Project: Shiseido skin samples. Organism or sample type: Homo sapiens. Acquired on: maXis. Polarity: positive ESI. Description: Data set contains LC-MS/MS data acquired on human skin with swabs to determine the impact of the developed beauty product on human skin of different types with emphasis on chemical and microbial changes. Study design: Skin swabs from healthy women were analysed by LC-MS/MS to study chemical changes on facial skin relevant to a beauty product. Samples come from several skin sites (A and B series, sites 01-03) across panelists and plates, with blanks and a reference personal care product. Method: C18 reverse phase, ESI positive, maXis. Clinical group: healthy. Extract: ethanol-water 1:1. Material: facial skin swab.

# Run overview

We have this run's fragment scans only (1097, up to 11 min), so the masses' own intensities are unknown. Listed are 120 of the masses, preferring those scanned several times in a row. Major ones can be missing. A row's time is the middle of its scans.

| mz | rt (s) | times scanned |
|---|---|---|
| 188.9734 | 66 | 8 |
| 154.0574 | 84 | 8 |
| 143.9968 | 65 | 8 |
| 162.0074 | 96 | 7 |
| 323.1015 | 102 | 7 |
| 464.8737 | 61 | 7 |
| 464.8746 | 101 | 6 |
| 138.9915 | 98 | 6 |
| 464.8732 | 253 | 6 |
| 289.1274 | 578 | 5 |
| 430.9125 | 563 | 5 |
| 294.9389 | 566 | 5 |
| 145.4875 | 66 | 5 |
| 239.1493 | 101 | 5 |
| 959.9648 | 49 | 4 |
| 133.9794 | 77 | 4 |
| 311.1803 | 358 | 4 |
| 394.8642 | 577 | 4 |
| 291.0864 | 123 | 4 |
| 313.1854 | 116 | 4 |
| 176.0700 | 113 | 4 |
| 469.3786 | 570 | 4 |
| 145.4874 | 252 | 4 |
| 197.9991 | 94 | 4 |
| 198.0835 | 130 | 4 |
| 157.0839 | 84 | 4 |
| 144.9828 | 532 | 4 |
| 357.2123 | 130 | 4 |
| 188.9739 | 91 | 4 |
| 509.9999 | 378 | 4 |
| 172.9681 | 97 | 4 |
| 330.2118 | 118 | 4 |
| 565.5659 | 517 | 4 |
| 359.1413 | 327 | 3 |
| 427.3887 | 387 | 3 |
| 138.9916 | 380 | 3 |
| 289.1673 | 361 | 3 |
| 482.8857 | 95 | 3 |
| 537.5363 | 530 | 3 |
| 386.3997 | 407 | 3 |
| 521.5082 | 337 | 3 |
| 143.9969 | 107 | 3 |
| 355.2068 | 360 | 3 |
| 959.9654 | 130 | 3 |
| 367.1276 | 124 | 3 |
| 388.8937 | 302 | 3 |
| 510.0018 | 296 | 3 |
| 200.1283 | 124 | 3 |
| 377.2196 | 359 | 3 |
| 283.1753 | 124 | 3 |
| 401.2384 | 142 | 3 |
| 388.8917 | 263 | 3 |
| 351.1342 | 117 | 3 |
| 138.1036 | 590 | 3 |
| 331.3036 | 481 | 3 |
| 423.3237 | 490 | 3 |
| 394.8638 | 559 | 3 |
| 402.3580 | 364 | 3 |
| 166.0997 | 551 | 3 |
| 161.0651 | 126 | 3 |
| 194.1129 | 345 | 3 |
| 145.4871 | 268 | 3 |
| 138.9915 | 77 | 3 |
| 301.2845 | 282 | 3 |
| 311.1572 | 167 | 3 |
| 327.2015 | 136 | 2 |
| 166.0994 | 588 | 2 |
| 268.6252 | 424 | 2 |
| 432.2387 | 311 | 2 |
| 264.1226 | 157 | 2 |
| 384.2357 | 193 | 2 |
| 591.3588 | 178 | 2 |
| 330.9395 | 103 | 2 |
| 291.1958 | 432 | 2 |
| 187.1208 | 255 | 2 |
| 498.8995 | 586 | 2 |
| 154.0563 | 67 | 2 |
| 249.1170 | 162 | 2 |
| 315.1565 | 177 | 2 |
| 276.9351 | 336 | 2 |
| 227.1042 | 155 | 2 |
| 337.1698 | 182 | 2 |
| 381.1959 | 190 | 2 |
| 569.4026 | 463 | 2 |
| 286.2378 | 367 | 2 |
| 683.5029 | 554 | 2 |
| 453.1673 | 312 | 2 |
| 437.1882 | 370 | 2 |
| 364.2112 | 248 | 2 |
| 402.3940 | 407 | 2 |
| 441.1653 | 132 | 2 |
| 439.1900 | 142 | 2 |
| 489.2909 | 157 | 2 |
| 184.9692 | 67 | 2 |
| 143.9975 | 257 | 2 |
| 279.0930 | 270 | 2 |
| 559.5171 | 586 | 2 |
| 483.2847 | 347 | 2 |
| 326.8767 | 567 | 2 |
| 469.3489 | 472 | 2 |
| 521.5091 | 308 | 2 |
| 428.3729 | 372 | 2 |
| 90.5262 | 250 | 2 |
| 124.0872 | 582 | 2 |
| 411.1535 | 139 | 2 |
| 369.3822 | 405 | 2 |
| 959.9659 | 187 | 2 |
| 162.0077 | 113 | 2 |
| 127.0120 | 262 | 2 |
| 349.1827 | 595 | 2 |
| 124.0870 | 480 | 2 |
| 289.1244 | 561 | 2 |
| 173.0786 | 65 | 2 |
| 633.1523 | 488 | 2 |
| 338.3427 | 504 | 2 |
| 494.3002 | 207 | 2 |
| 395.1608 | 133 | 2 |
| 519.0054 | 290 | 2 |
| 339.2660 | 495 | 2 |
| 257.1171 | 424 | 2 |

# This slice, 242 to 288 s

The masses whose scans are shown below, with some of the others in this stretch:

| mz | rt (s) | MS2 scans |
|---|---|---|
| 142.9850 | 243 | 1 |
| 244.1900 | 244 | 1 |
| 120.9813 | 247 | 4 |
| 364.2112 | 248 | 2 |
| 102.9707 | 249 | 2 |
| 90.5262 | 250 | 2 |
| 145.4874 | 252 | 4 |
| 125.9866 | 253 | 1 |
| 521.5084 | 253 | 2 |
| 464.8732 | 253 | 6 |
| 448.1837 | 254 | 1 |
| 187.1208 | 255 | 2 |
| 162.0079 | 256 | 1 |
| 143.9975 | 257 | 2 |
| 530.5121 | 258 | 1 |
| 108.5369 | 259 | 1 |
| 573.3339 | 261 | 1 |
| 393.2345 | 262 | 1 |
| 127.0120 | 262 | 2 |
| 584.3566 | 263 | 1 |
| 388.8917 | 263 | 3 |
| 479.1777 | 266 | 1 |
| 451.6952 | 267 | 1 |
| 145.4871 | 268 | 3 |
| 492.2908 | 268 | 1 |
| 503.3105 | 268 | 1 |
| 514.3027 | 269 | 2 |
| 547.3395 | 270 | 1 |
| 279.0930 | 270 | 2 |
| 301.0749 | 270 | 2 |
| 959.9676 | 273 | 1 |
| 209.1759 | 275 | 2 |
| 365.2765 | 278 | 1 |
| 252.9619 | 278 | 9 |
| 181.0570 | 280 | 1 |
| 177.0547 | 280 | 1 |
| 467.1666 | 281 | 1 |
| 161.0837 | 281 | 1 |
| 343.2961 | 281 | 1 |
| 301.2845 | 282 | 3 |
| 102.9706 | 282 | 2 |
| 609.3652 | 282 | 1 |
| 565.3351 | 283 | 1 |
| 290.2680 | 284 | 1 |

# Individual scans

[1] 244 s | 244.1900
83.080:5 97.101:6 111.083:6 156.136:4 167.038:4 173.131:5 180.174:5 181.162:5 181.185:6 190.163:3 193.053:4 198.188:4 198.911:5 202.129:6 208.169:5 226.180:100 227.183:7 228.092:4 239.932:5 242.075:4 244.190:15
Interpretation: Likely formula C13H25NO3 ([M+H]+, ion C13H26NO3+). This scan alone may not settle the call.
Fragment ions: 97.101: C7H13+ | 180.174: C12H22N+ (CH2O2 + H2O lost) | 198.188: C12H24NO+ (CH2O2 lost) | 208.169: C13H22NO+ (2 H2O lost) | 226.180: C13H24NO2+ (H2O lost) | 244.190: precursor

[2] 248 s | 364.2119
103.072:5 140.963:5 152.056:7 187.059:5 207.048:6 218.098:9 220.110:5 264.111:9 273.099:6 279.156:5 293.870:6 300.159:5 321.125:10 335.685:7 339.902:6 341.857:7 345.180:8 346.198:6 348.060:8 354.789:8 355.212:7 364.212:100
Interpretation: Tentative composition C20H30NO5+. This ion alone may not settle the call.

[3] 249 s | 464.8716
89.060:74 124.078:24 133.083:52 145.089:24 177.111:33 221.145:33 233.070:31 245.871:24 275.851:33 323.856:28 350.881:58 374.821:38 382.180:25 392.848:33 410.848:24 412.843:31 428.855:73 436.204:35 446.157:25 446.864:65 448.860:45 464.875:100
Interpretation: Precursor loses H2O to 446.864. Fragments with one fitting formula: 89.060 C4H9O2+.

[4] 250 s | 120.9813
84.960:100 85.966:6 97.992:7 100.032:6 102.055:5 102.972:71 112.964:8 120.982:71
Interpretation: Reads as inorganic or metal-containing ion. This scan alone may not settle the call.

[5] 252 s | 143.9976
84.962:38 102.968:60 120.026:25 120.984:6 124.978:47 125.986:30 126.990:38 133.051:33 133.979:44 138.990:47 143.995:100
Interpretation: Reads as inorganic or metal-containing ion.

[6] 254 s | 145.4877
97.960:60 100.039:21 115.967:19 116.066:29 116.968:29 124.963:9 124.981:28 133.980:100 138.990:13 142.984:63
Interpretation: Reads as inorganic or metal-containing ion.

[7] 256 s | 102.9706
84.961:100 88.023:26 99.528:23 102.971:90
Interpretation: Reads as inorganic or metal-containing ion. This scan alone may not settle the call.

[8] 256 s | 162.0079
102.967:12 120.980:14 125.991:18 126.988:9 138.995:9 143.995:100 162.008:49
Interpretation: Reads as inorganic or metal-containing ion. This scan alone may not settle the call.

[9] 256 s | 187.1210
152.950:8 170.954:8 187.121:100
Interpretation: The ion is C10H16N2Na+. This ion alone may not settle the call.

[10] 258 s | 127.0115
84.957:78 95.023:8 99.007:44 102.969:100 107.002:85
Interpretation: Reads as inorganic or metal-containing ion. This scan alone may not settle the call.

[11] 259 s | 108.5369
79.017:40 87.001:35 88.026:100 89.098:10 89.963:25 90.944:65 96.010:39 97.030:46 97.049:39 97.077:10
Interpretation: Unassigned.

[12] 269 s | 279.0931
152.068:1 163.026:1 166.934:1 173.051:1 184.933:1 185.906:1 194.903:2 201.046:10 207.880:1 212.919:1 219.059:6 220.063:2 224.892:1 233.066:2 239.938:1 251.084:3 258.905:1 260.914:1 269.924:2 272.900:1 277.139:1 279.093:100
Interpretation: [M+H]+ of C18H15OP; best candidate, uncertain: Triphenylphosphine oxide, O=P(c1ccccc1)(c1ccccc1)c1ccccc1.

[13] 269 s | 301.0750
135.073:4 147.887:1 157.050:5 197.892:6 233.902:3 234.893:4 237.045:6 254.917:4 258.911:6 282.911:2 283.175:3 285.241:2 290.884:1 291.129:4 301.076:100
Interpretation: Comes out with scan 12, and together they fit one molecule, C18H15OP, as [M+H]+ there and [M+Na]+ here. So this ion is probably C18H15NaOP+.

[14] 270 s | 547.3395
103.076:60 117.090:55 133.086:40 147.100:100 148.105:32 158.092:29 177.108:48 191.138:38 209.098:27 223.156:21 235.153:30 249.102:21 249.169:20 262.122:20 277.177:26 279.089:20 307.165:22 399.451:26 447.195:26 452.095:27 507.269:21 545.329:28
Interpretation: [M+H]+ of C24H50O13; best candidate, uncertain: dodecaethylene glycol, OCCOCCOCCOCCOCCOCCOCCOCCOCCOCCOCCOCCO. This scan alone may not settle the call.
Structure candidates for C24H50O13 [M+H]+, most likely first: 58% dodecaethylene glycol, OCCOCCOCCOCCOCCOCCOCCOCCOCCOCCOCCOCCO | 5% COCCOCCOCCOCCOCCOCCOCCOCCOCCOCCOCC(O)CO | 37% not listed
Fragment ions: 103.076: C5H11O2+ | 117.090: C6H13O2+ | 133.086: C6H13O3+ | 147.100: C7H15O3+ | 209.098: C15H13O+ | 223.156: C10H23O5+ | 235.153: C11H23O5+ | 249.169: C12H25O5+ | 277.177: C17H25O3+ | 279.089: C14H15O6+

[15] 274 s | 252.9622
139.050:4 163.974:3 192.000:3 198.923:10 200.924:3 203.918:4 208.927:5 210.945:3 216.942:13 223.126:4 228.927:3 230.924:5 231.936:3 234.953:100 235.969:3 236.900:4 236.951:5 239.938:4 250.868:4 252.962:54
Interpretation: Reads as inorganic or metal-containing ion.

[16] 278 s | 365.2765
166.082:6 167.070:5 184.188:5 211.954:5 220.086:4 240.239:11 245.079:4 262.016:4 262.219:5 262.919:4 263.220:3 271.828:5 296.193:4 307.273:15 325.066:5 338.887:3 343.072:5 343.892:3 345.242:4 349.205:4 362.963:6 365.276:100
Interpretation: Tentative composition C19H38N2NaO3+. This scan alone may not settle the call.

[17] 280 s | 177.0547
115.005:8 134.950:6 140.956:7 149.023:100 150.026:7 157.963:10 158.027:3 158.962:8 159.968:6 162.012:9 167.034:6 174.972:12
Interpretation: Likely formula C10H8O3 ([M+H]+, ion C10H9O3+).
Structure candidates for C10H10O4 [M+H-H2O]+, most likely first: 16% Monoethyl phthalate, CCOC(=O)c1ccccc1C(=O)O | 84% not listed
Fragment ions: 149.023: C8H5O3+ (C2H4 lost)

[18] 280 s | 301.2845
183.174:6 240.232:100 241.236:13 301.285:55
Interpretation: [M+H]+ of C17H36N2O2; probably lauramidopropyl dimethylamine oxide, CCCCCCCCCCCC(=O)NCCC[N+](C)(C)[O-] or a near isomer. Class: Fatty Acyls.
Fragment ions: 183.174: C12H23O+ | 240.232: C15H30NO+ (C2H7NO lost) | 301.285: precursor

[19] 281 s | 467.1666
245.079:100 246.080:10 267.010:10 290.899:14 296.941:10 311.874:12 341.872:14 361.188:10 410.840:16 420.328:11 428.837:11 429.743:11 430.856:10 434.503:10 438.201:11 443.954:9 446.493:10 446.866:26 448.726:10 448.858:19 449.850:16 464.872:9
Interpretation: Tentative composition C24H28NaO8+. This ion alone may not settle the call. Some main peaks are unassigned, so the spectrum may be mixed.

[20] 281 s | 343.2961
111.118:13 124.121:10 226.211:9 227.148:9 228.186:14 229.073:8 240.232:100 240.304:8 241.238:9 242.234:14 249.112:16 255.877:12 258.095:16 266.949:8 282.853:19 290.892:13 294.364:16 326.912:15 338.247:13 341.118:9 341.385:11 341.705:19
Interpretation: Tentative composition C19H39N2O3+.

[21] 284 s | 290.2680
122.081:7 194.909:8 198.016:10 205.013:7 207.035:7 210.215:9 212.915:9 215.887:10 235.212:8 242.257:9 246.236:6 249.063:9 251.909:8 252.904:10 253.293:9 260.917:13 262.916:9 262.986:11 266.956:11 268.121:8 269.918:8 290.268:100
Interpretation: Tentative composition C16H36NO3+. This scan alone may not settle the call.

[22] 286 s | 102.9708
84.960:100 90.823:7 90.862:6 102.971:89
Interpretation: Reads as inorganic or metal-containing ion. This scan alone may not settle the call.

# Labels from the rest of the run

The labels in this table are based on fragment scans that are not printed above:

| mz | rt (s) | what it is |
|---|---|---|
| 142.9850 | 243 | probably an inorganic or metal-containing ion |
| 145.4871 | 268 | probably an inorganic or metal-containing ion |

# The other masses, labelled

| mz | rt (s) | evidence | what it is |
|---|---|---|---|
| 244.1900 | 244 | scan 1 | probably C13H25NO3 [M+H]+ |
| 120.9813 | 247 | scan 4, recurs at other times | probably an inorganic or metal-containing ion (perhaps background, or a peak's tail) |
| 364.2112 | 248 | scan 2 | tentatively C20H30NO5+ |
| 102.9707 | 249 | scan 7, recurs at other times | probably an inorganic or metal-containing ion (perhaps background, or a peak's tail) |
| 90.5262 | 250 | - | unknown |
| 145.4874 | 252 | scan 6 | probably an inorganic or metal-containing ion |
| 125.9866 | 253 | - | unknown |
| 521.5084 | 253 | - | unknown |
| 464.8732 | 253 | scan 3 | unknown |
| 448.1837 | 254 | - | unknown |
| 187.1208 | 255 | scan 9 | probably C10H16N2Na+ |
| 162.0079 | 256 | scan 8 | probably an inorganic or metal-containing ion |
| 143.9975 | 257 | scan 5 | probably an inorganic or metal-containing ion |
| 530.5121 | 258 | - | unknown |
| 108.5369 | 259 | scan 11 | unknown |
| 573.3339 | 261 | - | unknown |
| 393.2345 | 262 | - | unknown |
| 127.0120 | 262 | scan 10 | probably an inorganic or metal-containing ion |
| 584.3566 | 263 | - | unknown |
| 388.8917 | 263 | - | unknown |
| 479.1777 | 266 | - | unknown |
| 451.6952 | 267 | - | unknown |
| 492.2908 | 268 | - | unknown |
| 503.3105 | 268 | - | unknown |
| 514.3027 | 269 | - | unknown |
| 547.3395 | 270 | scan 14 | tentatively dodecaethylene glycol, C24H50O13 [M+H]+, usually a lab contaminant |
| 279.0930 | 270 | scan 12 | tentatively Triphenylphosphine oxide, C18H15OP [M+H]+, usually a lab contaminant |
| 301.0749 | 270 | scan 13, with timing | probably [M+Na]+ of the molecule that gives 279.0930 (tentatively Triphenylphosphine oxide), usually a lab contaminant |
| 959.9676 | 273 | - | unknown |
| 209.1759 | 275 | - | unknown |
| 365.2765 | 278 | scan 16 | tentatively C19H38N2NaO3+ |
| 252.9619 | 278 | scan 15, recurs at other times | probably an inorganic or metal-containing ion (perhaps background, or a peak's tail) |
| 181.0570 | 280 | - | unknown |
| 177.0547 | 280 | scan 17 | probably C10H8O3 [M+H]+ |
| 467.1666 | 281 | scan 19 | tentatively C24H28NaO8+ (the spectrum may be mixed) |
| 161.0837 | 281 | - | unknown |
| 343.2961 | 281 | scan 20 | tentatively C19H39N2O3+ |
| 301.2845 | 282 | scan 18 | likely lauramidopropyl dimethylamine oxide or an isomer, C17H36N2O2 [M+H]+, usually a lab contaminant |
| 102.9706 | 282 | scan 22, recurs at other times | probably an inorganic or metal-containing ion (perhaps background, or a peak's tail) |
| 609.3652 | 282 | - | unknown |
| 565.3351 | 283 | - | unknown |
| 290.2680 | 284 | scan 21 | tentatively C16H36NO3+ |

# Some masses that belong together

- At 270 s, 2 masses probably come from one molecule, tentatively Triphenylphosphine oxide (C18H15OP), usually a lab contaminant: 279.0930 [M+H]+ and 301.0749 [M+Na]+.